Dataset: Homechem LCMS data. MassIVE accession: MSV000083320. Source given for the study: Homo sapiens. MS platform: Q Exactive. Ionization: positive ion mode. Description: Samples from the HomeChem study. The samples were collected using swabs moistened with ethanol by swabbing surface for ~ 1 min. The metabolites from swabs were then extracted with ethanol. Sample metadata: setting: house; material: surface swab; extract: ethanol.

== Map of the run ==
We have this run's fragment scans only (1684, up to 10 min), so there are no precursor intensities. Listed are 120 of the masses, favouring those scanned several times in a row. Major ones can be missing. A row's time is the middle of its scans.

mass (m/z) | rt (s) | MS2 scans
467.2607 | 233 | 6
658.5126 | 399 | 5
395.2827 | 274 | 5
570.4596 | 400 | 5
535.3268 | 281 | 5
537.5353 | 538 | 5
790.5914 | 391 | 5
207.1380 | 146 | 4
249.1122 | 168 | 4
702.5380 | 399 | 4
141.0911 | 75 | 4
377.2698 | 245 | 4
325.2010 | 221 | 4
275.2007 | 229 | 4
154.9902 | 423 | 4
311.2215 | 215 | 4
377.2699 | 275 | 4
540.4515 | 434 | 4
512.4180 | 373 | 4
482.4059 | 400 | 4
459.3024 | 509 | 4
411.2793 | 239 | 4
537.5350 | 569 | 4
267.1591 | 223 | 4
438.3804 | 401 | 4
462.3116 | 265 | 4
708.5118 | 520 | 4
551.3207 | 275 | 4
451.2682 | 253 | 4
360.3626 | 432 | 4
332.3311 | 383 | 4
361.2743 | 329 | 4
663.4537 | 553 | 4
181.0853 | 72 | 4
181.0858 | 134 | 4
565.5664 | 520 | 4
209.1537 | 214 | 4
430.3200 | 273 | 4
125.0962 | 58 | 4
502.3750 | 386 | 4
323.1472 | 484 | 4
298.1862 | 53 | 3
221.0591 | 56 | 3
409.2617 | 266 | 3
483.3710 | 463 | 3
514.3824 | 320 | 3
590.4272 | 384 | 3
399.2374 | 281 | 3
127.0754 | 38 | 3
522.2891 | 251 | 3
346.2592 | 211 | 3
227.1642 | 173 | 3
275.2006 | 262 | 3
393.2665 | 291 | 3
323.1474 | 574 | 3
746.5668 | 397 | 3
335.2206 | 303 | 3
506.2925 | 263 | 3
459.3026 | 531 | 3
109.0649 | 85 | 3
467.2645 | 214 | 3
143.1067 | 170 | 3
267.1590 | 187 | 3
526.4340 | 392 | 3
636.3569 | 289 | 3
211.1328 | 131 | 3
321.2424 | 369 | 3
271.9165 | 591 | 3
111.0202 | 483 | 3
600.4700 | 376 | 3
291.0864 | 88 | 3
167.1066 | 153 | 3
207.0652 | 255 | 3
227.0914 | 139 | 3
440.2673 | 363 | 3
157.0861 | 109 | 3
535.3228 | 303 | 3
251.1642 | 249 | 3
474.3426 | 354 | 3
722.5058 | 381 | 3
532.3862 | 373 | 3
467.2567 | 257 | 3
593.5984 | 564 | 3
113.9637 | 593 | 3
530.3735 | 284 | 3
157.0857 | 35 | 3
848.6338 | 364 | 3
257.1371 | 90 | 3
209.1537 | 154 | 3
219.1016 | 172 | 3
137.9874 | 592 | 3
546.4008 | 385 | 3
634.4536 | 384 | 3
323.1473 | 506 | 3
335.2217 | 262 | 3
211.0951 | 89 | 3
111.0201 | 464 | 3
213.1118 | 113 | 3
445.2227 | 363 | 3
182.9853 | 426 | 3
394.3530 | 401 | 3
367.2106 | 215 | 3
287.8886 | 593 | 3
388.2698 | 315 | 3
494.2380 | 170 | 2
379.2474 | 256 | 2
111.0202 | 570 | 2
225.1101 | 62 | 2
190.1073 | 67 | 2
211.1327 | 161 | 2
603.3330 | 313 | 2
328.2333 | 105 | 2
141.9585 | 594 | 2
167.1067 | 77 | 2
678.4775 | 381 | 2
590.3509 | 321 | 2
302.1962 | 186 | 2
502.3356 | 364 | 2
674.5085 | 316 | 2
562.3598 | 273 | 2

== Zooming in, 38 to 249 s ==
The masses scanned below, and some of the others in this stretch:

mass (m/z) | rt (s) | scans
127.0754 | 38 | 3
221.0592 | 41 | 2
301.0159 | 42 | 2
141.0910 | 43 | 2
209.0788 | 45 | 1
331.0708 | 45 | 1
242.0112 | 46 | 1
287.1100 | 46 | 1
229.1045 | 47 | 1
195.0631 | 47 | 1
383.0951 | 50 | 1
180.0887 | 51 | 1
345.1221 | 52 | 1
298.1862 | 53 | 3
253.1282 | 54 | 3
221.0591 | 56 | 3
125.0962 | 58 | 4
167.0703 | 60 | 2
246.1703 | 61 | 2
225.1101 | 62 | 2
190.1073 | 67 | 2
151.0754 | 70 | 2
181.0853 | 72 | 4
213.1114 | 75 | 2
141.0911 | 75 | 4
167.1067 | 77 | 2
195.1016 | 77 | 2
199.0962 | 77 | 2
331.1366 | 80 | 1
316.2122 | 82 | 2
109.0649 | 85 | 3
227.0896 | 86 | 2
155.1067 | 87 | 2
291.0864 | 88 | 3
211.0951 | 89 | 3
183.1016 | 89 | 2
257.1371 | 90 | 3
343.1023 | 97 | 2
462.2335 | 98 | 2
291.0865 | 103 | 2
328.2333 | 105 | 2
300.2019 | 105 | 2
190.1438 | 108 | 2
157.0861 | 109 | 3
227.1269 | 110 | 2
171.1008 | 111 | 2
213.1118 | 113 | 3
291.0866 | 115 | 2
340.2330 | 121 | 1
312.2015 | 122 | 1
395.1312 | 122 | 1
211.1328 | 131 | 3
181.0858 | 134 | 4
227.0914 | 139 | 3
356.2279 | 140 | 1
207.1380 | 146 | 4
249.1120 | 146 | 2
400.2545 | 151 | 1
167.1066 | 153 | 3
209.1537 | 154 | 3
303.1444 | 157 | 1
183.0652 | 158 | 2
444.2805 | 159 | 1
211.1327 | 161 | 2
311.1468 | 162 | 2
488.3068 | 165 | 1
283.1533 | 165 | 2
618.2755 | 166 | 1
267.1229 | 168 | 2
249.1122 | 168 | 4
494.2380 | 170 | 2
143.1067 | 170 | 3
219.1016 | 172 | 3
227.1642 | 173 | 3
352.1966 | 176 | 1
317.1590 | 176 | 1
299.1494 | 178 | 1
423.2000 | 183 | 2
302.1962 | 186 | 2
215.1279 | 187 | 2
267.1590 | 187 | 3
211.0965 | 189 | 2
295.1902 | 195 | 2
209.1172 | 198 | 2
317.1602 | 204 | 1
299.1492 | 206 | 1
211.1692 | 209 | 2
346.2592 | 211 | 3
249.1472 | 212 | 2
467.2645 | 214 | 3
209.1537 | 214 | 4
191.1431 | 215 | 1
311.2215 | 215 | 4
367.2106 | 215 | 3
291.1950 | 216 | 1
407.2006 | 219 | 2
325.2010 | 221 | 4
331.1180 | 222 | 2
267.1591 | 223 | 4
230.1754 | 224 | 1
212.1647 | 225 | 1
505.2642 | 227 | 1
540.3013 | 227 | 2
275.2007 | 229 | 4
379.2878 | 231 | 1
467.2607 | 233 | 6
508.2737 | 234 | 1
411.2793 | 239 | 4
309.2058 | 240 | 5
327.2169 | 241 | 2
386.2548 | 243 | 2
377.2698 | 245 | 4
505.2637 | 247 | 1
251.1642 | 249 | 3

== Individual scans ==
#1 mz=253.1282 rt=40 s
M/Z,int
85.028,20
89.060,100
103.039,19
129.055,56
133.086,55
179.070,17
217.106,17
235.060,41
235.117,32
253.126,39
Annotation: Ion formula C10H21O7+; adduct and structure open. (p = 0.97).
Peak assignments: 253.126: C10H21O7+ precursor; 235.117: C10H19O6+ loss of H2O; 217.106: C10H17O5+ loss of 2 H2O; 133.086: C6H13O3+ loss of C4H8O4; 129.055: C6H9O3+; 103.039: C4H7O3+ loss of C6H14O4; 89.060: C4H9O2+ loss of C6H12O5; 85.028: C4H5O2+

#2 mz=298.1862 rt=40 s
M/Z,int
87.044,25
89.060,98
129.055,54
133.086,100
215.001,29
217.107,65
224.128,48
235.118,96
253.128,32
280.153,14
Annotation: Likely formula C12H24O7 ([M+NH4]+, ion C12H28NO7+). A better scan would help confirm this. (p = 0.88).
Peak assignments: 253.128: C10H21O7+ loss of C2H7N; 235.118: C10H19O6+; 217.107: C10H17O5+; 133.086: C6H13O3+ loss of C6H15NO4; 129.055: C6H9O3+; 89.060: C4H9O2+; 87.044: C4H7O2+
Structure candidates for C12H24O7 [M+NH4]+, most likely first: CCOC(=O)COCCOCCOCCOCCO 39%; other 61%

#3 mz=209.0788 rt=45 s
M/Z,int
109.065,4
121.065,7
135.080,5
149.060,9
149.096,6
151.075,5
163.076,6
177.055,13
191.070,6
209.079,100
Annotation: Likely formula C9H14O4 ([M+Na]+, ion C9H14NaO4+). This ion alone may not settle the call. (p = 0.88).
Peak assignments: 209.079: C9H14NaO4+ precursor; 151.075: C9H11O2+; 149.060: C9H9O2+; 121.065: C8H9O+; 109.065: C7H9O+ loss of C2H5NaO3

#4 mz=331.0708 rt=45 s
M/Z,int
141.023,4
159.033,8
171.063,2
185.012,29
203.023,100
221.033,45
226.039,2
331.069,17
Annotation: Neutral losses: C6H10O4 to 185.012. Tentative formulas, best first: C11H15N4O6S+, score 0.64. Top candidate: [M+H]+ of C11H14N4O6S. If C11H15N4O6S+: assigned product ions: 221.033 C5H9N4O4S+, 203.023 C5H7N4O3S+, 159.033 C4H7N4OS+. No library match.

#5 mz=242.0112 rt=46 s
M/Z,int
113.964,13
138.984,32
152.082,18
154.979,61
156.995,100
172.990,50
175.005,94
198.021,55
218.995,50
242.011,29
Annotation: Likely iron adduct ion: FeC8H12NO4+. (p = 0.91)

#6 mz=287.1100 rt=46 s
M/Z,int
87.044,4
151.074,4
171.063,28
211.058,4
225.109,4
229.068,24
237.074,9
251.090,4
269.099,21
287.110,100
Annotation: Likely formula C11H20O7 ([M+Na]+, ion C11H20NaO7+). (p = 0.95).
Peak assignments: 287.110: C11H20NaO7+ precursor; 269.099: C11H18NaO6+ loss of H2O; 229.068: C8H14NaO6+ loss of C3H6O; 225.109: C10H18NaO4+ loss of CH2O3; 211.058: C8H12NaO5+ loss of C3H8O2; 171.063: C6H12NaO4+ loss of C5H8O3; 87.044: C4H7O2+

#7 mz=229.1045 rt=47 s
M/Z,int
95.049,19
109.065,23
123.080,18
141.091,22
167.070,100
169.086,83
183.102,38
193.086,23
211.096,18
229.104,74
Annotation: No confident formula. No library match.

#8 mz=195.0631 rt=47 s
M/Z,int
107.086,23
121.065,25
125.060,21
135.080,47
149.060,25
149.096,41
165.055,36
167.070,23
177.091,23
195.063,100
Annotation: Tentative composition C8H12NaO4+.

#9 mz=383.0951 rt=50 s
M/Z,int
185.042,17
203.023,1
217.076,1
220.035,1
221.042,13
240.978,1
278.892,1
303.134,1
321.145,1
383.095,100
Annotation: Likely formula C15H20O10 ([M+Na]+, ion C15H20NaO10+). (p = 0.97).
Peak assignments: 383.095: C15H20NaO10+ precursor; 221.042: C9H10NaO5+ loss of C6H10O5; 185.042: C6H10NaO5+ loss of C9H10O5
Structure candidates for C15H20O10 [M+Na]+, most likely first: Benzoic acid + 1O, 2MeO, O-Hex, COc1cc(C(=O)OC2OC(CO)C(O)C(O)C2O)cc(OC)c1O 4%; Glucosyringic acid, COc1cc(C(=O)O)cc(OC)c1OC1OC(CO)C(O)C(O)C1O 4%; COc1cc(C(=O)OC2OC(CO)C(O)C(O)C2O)cc(O)c1OC 3%; other 89%

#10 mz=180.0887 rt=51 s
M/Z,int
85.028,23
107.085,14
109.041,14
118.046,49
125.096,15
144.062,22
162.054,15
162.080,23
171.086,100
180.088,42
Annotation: Tentative composition C7H10N5O+. A better scan would help confirm this.

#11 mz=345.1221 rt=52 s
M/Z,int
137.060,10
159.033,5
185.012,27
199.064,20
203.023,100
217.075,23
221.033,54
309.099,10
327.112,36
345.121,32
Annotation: Formula C12H26O7P2 ([M+H]+), rings plus double bonds: 1. No structure assigned.
Peak assignments: 345.121: C12H27O7P2+ precursor; 327.112: C12H25O6P2+ loss of H2O; 221.033: C4H15O6P2+ loss of C8H12O; 217.075: C6H19O4P2+ loss of C6H8O3; 203.023: C4H13O5P2+ loss of C8H14O2; 199.064: C6H17O3P2+ loss of C6H10O4; 185.012: C4H11O4P2+ loss of C8H16O3; 159.033: C3H13O3P2+ loss of C9H14O4; 137.060: C8H9O2+

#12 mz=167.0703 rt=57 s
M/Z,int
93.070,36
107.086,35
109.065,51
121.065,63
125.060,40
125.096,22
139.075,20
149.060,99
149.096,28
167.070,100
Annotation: Level 3: related to the [M+H-H2O]+ ion of 3,4-dihydroxyphenylglycol, OCC(O)c1ccc(O)c(O)c1, with +CH2 (+14.0157 Da). Ion formula C9H11O3+. The formula is firmer than the structure.
Peak assignments: 167.070: C9H11O3+ precursor; 149.060: C9H9O2+ loss of H2O; 139.075: C8H11O2+ loss of CO; 125.060: C7H9O2+ loss of C2H2O; 121.065: C8H9O+ loss of CH2O2; 109.065: C7H9O+ loss of C2H2O2; 93.070: C7H9+ loss of C2H2O3

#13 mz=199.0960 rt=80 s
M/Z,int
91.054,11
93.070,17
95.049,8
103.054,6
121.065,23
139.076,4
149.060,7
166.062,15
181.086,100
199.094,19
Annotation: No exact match. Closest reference: (3,5-dimethoxyphenyl)methan-1-ol, COc1cc(CO)cc(OC)c1 ([M+H]+ 169.0859), shifted by +30.0106 (+CH2O). Formula C10H14O4, [M+H]+. The formula is firmer than the structure.
Peak assignments: 199.094: C10H15O4+ precursor; 181.086: C10H13O3+ loss of H2O; 166.062: C9H10O3+•; 139.076: C8H11O2+ loss of C2H4O2; 121.065: C8H9O+ loss of C2H6O3; 95.049: C6H7O+ loss of C4H8O3; 93.070: C7H9+ loss of C3H6O4; 91.054: C7H7+ loss of C3H8O4

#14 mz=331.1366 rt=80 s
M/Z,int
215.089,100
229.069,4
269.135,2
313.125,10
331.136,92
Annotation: Tentative composition C13H24NaO8+. This ion alone may not settle the call. (p = 0.65).
Peak assignments: 331.136: C13H24NaO8+ precursor; 313.125: C13H22NaO7+ loss of H2O; 215.089: C8H16NaO5+ loss of C5H8O3

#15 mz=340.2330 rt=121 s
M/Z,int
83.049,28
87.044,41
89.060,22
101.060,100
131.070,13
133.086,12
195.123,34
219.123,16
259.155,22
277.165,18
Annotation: Tentative composition C15H34NO7+. (p = 0.68).
Peak assignments: 277.165: C13H25O6+; 259.155: C13H23O5+; 195.123: C8H19O5+ loss of C7H15NO2; 133.086: C6H13O3+; 131.070: C6H11O3+; 101.060: C5H9O2+; 89.060: C4H9O2+; 87.044: C4H7O2+; 83.049: C5H7O+

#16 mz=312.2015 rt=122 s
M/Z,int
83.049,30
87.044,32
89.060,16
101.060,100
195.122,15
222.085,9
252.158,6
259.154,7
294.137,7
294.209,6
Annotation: Likely formula C13H26O7 ([M+NH4]+, ion C13H30NO7+). (p = 0.96).
Peak assignments: 259.154: C13H23O5+ loss of 2 H2O + NH3; 195.122: C8H19O5+ loss of C5H11NO2; 101.060: C5H9O2+; 89.060: C4H9O2+; 87.044: C4H7O2+; 83.049: C5H7O+
Structure candidates for C13H26O7 [M+NH4]+, most likely first: CC(=O)COCCOCCOCCOCCOCCO 23%; other 77%

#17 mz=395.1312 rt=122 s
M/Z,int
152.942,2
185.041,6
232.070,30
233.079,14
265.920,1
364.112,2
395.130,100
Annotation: [M+Na]+ of C17H24O9: Syringin, COc1cc(C=CCO)cc(OC)c1OC1OC(CO)C(O)C(O)C1O, or an isomer much like it. (p = 0.91). Likely class: Organooxygen compounds.
Peak assignments: 395.130: C17H24NaO9+ precursor; 233.079: C11H14NaO4+ loss of C6H10O5; 232.070: C11H13NaO4+•; 185.041: C6H10NaO5+

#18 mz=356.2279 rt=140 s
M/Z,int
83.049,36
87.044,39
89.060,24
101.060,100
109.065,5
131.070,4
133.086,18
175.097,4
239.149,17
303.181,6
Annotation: Likely formula C15H30O8 ([M+NH4]+, ion C15H34NO8+). (p = 0.98).
Peak assignments: 303.181: C15H27O6+ loss of 2 H2O + NH3; 239.149: C10H23O6+ loss of C5H11NO2; 175.097: C8H15O4+; 133.086: C6H13O3+; 109.065: C7H9O+; 101.060: C5H9O2+; 89.060: C4H9O2+; 87.044: C4H7O2+; 83.049: C5H7O+

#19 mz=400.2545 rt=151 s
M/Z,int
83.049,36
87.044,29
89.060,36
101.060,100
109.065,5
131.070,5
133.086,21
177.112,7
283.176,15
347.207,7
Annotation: Likely formula C17H34O9 ([M+NH4]+, ion C17H38NO9+). (p = 0.96).
Peak assignments: 347.207: C17H31O7+ loss of 2 H2O + NH3; 283.176: C12H27O7+ loss of C5H11NO2; 177.112: C8H17O4+; 133.086: C6H13O3+; 131.070: C6H11O3+; 109.065: C7H9O+; 101.060: C5H9O2+; 89.060: C4H9O2+; 87.044: C4H7O2+; 83.049: C5H7O+

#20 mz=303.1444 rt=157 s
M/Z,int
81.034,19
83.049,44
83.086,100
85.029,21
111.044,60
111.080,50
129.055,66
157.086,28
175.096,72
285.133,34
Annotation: Likely formula C14H22O7 ([M+H]+, ion C14H23O7+). (p = 0.85).
Peak assignments: 285.133: C14H21O6+ loss of H2O; 175.096: C8H15O4+ loss of C6H8O3; 157.086: C8H13O3+ loss of C6H10O4; 129.055: C6H9O3+ loss of C8H14O4; 111.080: C7H11O+ loss of C7H12O6; 111.044: C6H7O2+ loss of C8H16O5; 85.029: C4H5O2+; 83.086: C6H11+; 83.049: C5H7O+; 81.034: C5H5O+
Structure candidates for C14H22O7 [M+H]+, most likely first: O=C(O)CCCCCCC(=O)OC1COC2C(O)COC12 (in silico) 11%; other 89%

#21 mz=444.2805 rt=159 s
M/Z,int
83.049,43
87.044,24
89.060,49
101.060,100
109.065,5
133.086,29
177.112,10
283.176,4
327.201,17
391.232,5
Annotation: Likely formula C19H38O10 ([M+NH4]+, ion C19H42NO10+). (p = 0.81).
Peak assignments: 391.232: C19H35O8+ loss of 2 H2O + NH3; 327.201: C14H31O8+ loss of C5H11NO2; 177.112: C8H17O4+; 133.086: C6H13O3+; 109.065: C7H9O+; 101.060: C5H9O2+; 89.060: C4H9O2+; 87.044: C4H7O2+; 83.049: C5H7O+

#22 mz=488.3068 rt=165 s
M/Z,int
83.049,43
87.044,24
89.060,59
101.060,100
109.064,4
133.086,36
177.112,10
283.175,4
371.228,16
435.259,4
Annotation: Likely formula C21H42O11 ([M+NH4]+, ion C21H46NO11+). (p = 0.98).
Peak assignments: 435.259: C21H39O9+ loss of 2 H2O + NH3; 371.228: C16H35O9+ loss of C5H11NO2; 177.112: C8H17O4+; 133.086: C6H13O3+; 101.060: C5H9O2+; 89.060: C4H9O2+; 87.044: C4H7O2+; 83.049: C5H7O+

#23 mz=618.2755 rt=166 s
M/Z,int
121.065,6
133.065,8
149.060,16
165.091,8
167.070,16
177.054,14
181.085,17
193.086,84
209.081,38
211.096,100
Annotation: Likely formula C28H40O14 ([M+NH4]+, ion C28H44NO14+). (p = 0.96).
Peak assignments: 211.096: C11H15O4+; 209.081: C11H13O4+; 193.086: C11H13O3+; 181.085: C10H13O3+; 177.054: C10H9O3+; 167.070: C9H11O3+; 165.091: C10H13O2+; 149.060: C9H9O2+; 133.065: C9H9O+; 121.065: C8H9O+
Structure candidates for C28H40O14 [M+NH4]+, most likely first: COc1cc(C(OC2OC(CO)C(O)C(O)C2O)C(CO)Oc2c(OC)cc(CCCO)cc2OC)cc(OC)c1O (in silico) 6%; COc1cc(CCCO)cc(OC)c1OC(CO)C(O)c1cc(OC)c(OC2OC(CO)C(O)C(O)C2O)c(OC)c1 (in silico) 4%; COc1cc(C(O)C(COC2OC(CO)C(O)C(O)C2O)Oc2c(OC)cc(CCCO)cc2OC)cc(OC)c1O (in silico) 3%; other 87%

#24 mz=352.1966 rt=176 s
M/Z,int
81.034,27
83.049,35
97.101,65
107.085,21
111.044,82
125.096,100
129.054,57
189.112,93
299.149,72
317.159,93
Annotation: Likely formula C15H26O8 ([M+NH4]+, ion C15H30NO8+). (p = 0.99).
Peak assignments: 317.159: C15H25O7+ loss of H2O + NH3; 299.149: C15H23O6+ loss of 2 H2O + NH3; 189.112: C9H17O4+ loss of C6H13NO4; 129.054: C6H9O3+; 111.044: C6H7O2+; 107.085: C8H11+; 97.101: C7H13+; 83.049: C5H7O+; 81.034: C5H5O+

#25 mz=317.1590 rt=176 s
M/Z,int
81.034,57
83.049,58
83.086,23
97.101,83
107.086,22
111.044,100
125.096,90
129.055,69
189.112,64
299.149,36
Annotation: Elutes with scan 24, and the two masses fit one molecule, C15H26O8, as [M+NH4]+ there and [M+H-H2O]+ here. The ion is then C15H25O7+.
Peak assignments: 299.149: C15H23O6+ loss of H2O; 189.112: C9H17O4+ loss of C6H8O3; 129.055: C6H9O3+ loss of C9H16O4; 111.044: C6H7O2+; 107.086: C8H11+; 97.101: C7H13+; 83.086: C6H11+; 83.049: C5H7O+; 81.034: C5H5O+

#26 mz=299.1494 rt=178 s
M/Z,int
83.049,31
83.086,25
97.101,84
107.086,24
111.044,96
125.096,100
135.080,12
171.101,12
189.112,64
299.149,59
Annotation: Ion formula C15H23O6+; adduct and structure open. (p = 0.96).
Peak assignments: 299.149: C15H23O6+ precursor; 189.112: C9H17O4+ loss of C6H6O2; 171.101: C9H15O3+ loss of C6H8O3; 111.044: C6H7O2+ loss of C9H16O4; 107.086: C8H11+ loss of C7H12O6; 97.101: C7H13+; 83.086: C6H11+; 83.049: C5H7O+

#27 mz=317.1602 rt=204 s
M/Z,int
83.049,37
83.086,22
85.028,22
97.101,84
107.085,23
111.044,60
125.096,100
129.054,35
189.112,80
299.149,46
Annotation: Ion formula C15H25O7+; adduct and structure open. (p = 0.99).
Peak assignments: 299.149: C15H23O6+ loss of H2O; 189.112: C9H17O4+ loss of C6H8O3; 129.054: C6H9O3+ loss of C9H16O4; 111.044: C6H7O2+; 107.085: C8H11+; 97.101: C7H13+; 85.028: C4H5O2+; 83.086: C6H11+; 83.049: C5H7O+

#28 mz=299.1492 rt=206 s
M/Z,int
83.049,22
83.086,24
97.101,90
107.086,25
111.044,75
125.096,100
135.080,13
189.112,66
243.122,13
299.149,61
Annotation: Ion formula C15H23O6+; adduct and structure open. (p = 0.96).
Peak assignments: 299.149: C15H23O6+ precursor; 243.122: C12H19O5+ loss of C3H4O; 189.112: C9H17O4+ loss of C6H6O2; 111.044: C6H7O2+ loss of C9H16O4; 107.086: C8H11+ loss of C7H12O6; 97.101: C7H13+; 83.086: C6H11+; 83.049: C5H7O+

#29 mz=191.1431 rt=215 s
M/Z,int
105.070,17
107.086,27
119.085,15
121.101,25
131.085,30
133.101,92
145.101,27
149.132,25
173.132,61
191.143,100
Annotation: Ion formula C13H19O+; adduct and structure open. (p = 1.00).
Peak assignments: 191.143: C13H19O+ precursor; 173.132: C13H17+ loss of H2O; 149.132: C11H17+ loss of C2H2O; 145.101: C11H13+ loss of C2H6O; 133.101: C10H13+ loss of C3H6O; 131.085: C10H11+ loss of C3H8O; 121.101: C9H13+ loss of C4H6O; 119.085: C9H11+ loss of C4H8O; 107.086: C8H11+ loss of C5H8O; 105.070: C8H9+ loss of C5H10O

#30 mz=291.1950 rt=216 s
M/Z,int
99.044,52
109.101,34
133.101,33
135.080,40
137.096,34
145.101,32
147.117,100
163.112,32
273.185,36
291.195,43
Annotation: Ion formula C18H27O3+; adduct and structure open. (p = 1.00).
Peak assignments: 291.195: C18H27O3+ precursor; 273.185: C18H25O2+ loss of H2O; 163.112: C11H15O+ loss of C7H12O2; 147.117: C11H15+ loss of C7H12O3; 145.101: C11H13+ loss of C7H14O3; 137.096: C9H13O+ loss of C9H14O2; 133.101: C10H13+ loss of C8H14O3; 109.101: C8H13+ loss of C10H14O3; 99.044: C5H7O2+ loss of C13H20O

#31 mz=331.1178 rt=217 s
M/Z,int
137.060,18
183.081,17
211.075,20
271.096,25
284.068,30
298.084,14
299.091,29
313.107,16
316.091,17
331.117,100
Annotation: Tentative composition C18H19O6+. (p = 0.84).
Peak assignments: 331.117: C18H19O6+ precursor; 313.107: C18H17O5+ loss of H2O; 299.091: C17H15O5+ loss of CH4O; 298.084: C17H14O5+•; 284.068: C16H12O5+•; 271.096: C16H15O4+ loss of C2H4O2; 211.075: C14H11O2+ loss of C4H8O4; 183.081: C13H11O+ loss of C5H8O5; 137.060: C8H9O2+ loss of C10H10O4

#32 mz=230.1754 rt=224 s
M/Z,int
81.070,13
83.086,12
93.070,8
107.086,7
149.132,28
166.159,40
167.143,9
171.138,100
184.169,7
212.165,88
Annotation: Likely formula C12H23NO3 ([M+H]+, ion C12H24NO3+). (p = 0.93). Likely class: Fatty Acyls.
Peak assignments: 212.165: C12H22NO2+ loss of H2O; 184.169: C11H22NO+ loss of CH2O2; 171.138: C10H19O2+ loss of C2H5NO; 167.143: C11H19O+ loss of CH5NO2; 166.159: C11H20N+ loss of CH2O2 + H2O; 149.132: C11H17+; 107.086: C8H11+; 93.070: C7H9+; 83.086: C6H11+ loss of C6H13NO3; 81.070: C6H9+ loss of C6H15NO3
Structure candidates for C12H23NO3 [M+H]+, most likely first: 12-amino-12-oxododecanoic acid, NC(=O)CCCCCCCCCCC(=O)O (in silico) 21%; other 79%

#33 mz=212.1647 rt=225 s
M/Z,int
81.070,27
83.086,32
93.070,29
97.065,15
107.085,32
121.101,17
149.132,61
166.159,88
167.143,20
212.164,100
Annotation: Elutes with scan 32, and together they fit one molecule, C12H23NO3, as [M+H]+ there and [M+H-H2O]+ here. So this ion is probably C12H22NO2+.
Peak assignments: 212.164: C12H22NO2+ precursor; 167.143: C11H19O+ loss of CH3NO; 166.159: C11H20N+ loss of CH2O2; 149.132: C11H17+ loss of CH5NO2; 121.101: C9H13+ loss of C3H9NO2; 107.085: C8H11+ loss of C4H11NO2; 97.065: C6H9O+ loss of C6H13NO; 93.070: C7H9+ loss of C5H13NO2; 83.086: C6H11+ loss of C6H11NO2; 81.070: C6H9+ loss of C6H13NO2

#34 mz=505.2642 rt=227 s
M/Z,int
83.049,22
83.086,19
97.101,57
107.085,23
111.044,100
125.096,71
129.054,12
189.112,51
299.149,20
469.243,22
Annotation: Ion formula C24H41O11+; adduct and structure open. (p = 0.99).
Peak assignments: 469.243: C24H37O9+ loss of 2 H2O; 299.149: C15H23O6+; 189.112: C9H17O4+; 129.054: C6H9O3+; 111.044: C6H7O2+; 107.085: C8H11+; 97.101: C7H13+; 83.086: C6H11+; 83.049: C5H7O+

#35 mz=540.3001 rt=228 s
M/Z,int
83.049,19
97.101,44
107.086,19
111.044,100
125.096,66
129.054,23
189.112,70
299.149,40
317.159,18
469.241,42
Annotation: Likely formula C24H42O12 ([M+NH4]+, ion C24H46NO12+). (p = 0.98).
Peak assignments: 469.241: C24H37O9+; 317.159: C15H25O7+; 189.112: C9H17O4+; 129.054: C6H9O3+; 111.044: C6H7O2+; 107.086: C8H11+; 97.101: C7H13+; 83.049: C5H7O+
Structure candidates for C24H42O12 [M+NH4]+, most likely first: O=C(O)CCCCCCCC(=O)OCC(O)C(O)C(O)C(O)COC(=O)CCCCCCCC(=O)O (in silico) 15%; other 85%

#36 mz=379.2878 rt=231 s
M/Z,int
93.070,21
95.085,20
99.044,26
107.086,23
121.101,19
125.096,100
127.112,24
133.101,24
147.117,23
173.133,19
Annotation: Best formula C20H42O4S as [M+H]+; not identified further.
Peak assignments: 173.133: C13H17+; 147.117: C11H15+; 133.101: C10H13+; 127.112: C8H15O+; 121.101: C9H13+; 107.086: C8H11+; 99.044: C5H7O2+; 95.085: C7H11+; 93.070: C7H9+

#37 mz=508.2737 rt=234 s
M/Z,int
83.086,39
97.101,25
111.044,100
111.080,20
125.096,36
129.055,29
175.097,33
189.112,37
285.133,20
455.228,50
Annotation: Likely formula C23H38O11 ([M+NH4]+, ion C23H42NO11+). (p = 0.93). Likely class: Carboxylic acids and derivatives.
Peak assignments: 455.228: C23H35O9+ loss of 2 H2O + NH3; 285.133: C14H21O6+; 189.112: C9H17O4+; 175.097: C8H15O4+; 129.055: C6H9O3+; 111.080: C7H11O+; 111.044: C6H7O2+; 97.101: C7H13+; 83.086: C6H11+

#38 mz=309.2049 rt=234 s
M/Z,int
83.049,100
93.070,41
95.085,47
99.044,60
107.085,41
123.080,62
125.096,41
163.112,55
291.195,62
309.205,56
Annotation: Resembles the [M+H-H2O]+ spectrum of FA 18:3;O2 (m/z 293.2111); the precursor differs by +O. Ion formula C18H29O4+. The formula is firmer than the structure.
Peak assignments: 309.205: C18H29O4+ precursor; 291.195: C18H27O3+ loss of H2O; 163.112: C11H15O+ loss of C7H14O3; 107.085: C8H11+; 99.044: C5H7O2+; 95.085: C7H11+; 93.070: C7H9+; 83.049: C5H7O+

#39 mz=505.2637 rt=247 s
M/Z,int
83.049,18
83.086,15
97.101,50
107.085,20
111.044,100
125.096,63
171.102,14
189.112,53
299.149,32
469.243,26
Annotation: Likely formula C24H40O11 ([M+H]+, ion C24H41O11+). (p = 0.93).
Peak assignments: 469.243: C24H37O9+ loss of 2 H2O; 299.149: C15H23O6+; 189.112: C9H17O4+; 171.102: C9H15O3+; 111.044: C6H7O2+; 107.085: C8H11+; 97.101: C7H13+; 83.086: C6H11+; 83.049: C5H7O+

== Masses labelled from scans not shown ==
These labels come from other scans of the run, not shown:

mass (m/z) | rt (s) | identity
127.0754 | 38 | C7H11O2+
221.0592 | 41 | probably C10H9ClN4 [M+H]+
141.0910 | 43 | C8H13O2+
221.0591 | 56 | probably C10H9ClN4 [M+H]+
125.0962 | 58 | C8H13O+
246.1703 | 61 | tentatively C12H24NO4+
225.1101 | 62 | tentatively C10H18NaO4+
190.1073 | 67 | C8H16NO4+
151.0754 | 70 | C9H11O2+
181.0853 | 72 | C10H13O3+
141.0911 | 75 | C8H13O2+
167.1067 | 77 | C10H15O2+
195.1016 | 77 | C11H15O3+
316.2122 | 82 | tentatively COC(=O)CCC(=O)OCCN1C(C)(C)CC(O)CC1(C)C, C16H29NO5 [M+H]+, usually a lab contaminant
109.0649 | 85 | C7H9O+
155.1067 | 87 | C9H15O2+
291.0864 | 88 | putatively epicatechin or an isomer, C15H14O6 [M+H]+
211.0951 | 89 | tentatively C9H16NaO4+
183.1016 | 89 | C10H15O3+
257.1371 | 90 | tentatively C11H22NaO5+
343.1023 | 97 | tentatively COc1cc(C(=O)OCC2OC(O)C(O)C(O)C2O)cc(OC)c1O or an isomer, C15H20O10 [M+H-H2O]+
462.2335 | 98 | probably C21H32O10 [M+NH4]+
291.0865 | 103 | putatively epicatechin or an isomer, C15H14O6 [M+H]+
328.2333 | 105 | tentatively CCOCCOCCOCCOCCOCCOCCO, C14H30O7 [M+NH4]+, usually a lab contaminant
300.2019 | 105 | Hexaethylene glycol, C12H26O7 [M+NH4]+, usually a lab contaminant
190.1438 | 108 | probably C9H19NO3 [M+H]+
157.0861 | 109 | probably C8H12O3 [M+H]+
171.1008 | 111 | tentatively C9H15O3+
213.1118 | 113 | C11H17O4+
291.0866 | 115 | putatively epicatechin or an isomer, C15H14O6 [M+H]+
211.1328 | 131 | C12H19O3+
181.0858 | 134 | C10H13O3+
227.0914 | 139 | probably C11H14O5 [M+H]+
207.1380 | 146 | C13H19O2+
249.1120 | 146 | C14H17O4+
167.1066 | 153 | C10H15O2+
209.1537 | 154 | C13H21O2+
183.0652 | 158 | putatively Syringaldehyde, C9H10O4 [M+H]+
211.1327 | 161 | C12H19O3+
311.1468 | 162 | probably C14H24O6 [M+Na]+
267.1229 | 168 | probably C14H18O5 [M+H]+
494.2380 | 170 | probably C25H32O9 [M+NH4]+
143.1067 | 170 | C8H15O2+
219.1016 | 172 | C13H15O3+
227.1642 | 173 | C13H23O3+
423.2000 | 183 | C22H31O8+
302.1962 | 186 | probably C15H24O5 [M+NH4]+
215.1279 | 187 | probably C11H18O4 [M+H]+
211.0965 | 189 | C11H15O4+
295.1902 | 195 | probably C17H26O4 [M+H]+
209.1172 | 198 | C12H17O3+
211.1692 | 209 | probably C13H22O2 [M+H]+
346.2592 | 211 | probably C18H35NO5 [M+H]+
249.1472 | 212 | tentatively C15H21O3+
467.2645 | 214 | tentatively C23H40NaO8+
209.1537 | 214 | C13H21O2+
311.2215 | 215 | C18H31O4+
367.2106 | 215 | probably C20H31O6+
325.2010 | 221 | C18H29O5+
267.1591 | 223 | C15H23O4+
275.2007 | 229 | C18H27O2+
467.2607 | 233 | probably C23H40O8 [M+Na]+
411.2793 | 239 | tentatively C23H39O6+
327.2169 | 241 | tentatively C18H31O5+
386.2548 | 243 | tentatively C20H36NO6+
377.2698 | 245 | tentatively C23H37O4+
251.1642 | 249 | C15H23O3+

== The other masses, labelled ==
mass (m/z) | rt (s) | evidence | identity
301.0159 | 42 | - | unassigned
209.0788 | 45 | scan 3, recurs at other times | probably C9H14O4 [M+Na]+ (perhaps background, or a peak's tail)
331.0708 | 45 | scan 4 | unassigned
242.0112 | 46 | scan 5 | probably an iron adduct ion
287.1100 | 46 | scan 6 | probably C11H20O7 [M+Na]+
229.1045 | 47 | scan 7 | unassigned
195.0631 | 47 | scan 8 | tentatively C8H12NaO4+
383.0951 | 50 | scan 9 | probably C15H20O10 [M+Na]+
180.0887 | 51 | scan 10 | tentatively C7H10N5O+
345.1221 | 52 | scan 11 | probably C12H26O7P2 [M+H]+
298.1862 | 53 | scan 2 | probably C12H24O7 [M+NH4]+
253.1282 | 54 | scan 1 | C10H21O7+
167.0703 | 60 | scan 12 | C9H11O3+
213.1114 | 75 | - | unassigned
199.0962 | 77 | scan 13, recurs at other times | probably C10H14O4 [M+H]+ (perhaps background, or a peak's tail)
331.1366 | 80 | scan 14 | tentatively C13H24NaO8+
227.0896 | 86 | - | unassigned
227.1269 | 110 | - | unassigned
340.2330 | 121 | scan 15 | tentatively C15H34NO7+
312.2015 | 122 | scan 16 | probably C13H26O7 [M+NH4]+, in a PEG-type series, so probably a contaminant
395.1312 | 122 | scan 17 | Syringin or an isomer, C17H24O9 [M+Na]+
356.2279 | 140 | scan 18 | probably C15H30O8 [M+NH4]+, in a PEG-type series, so probably a contaminant
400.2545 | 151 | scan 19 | probably C17H34O9 [M+NH4]+, in a PEG-type series, so probably a contaminant
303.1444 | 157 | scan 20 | probably C14H22O7 [M+H]+
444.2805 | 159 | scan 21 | probably C19H38O10 [M+NH4]+, in a PEG-type series, so probably a contaminant
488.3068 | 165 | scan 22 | probably C21H42O11 [M+NH4]+, in a PEG-type series, so probably a contaminant
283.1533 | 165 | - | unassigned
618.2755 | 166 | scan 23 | probably C28H40O14 [M+NH4]+
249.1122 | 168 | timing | probably [M+H-H2O]+ of the molecule that gives 267.1229 (C14H18O5)
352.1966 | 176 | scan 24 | probably C15H26O8 [M+NH4]+
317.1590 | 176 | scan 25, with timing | probably [M+H-H2O]+ of the molecule that gives 352.1966 (C15H26O8)
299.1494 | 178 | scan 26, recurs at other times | C15H23O6+ (perhaps background, or a peak's tail)
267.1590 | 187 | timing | probably [M+H-H2O]+ of the molecule that gives 302.1962 (C15H24O5)
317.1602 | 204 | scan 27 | C15H25O7+
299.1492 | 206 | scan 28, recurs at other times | C15H23O6+ (perhaps background, or a peak's tail)
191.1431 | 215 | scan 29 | C13H19O+
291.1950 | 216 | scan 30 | C18H27O3+
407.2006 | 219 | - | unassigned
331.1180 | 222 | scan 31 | tentatively C18H19O6+
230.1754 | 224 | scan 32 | probably C12H23NO3 [M+H]+
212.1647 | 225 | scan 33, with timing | probably [M+H-H2O]+ of the molecule that gives 230.1754 (C12H23NO3)
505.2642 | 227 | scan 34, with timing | probably [M+H-H2O]+ of the molecule that gives 540.3013 (C24H42O12)
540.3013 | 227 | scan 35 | probably C24H42O12 [M+NH4]+
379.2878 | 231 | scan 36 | probably C20H42O4S [M+H]+
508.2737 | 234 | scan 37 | probably C23H38O11 [M+NH4]+
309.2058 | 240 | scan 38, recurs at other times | C18H29O4+ (perhaps background, or a peak's tail)
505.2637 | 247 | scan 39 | probably C24H40O11 [M+H]+

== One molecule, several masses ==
- At 168 s, 2 masses probably come from one molecule, C14H18O5: 267.1229 [M+H]+ and 249.1122 [M+H-H2O]+.
- At 176 s, 2 masses probably come from one molecule, C15H26O8: 352.1966 [M+NH4]+ and 317.1590 [M+H-H2O]+.
- At 186 s, 2 masses probably come from one molecule, C15H24O5: 302.1962 [M+NH4]+ and 267.1590 [M+H-H2O]+.
- At 224 s, 2 masses probably come from one molecule, C12H23NO3: 230.1754 [M+H]+ and 212.1647 [M+H-H2O]+.
- At 227 s, 2 masses probably come from one molecule, C24H42O12: 540.3013 [M+NH4]+ and 505.2642 [M+H-H2O]+.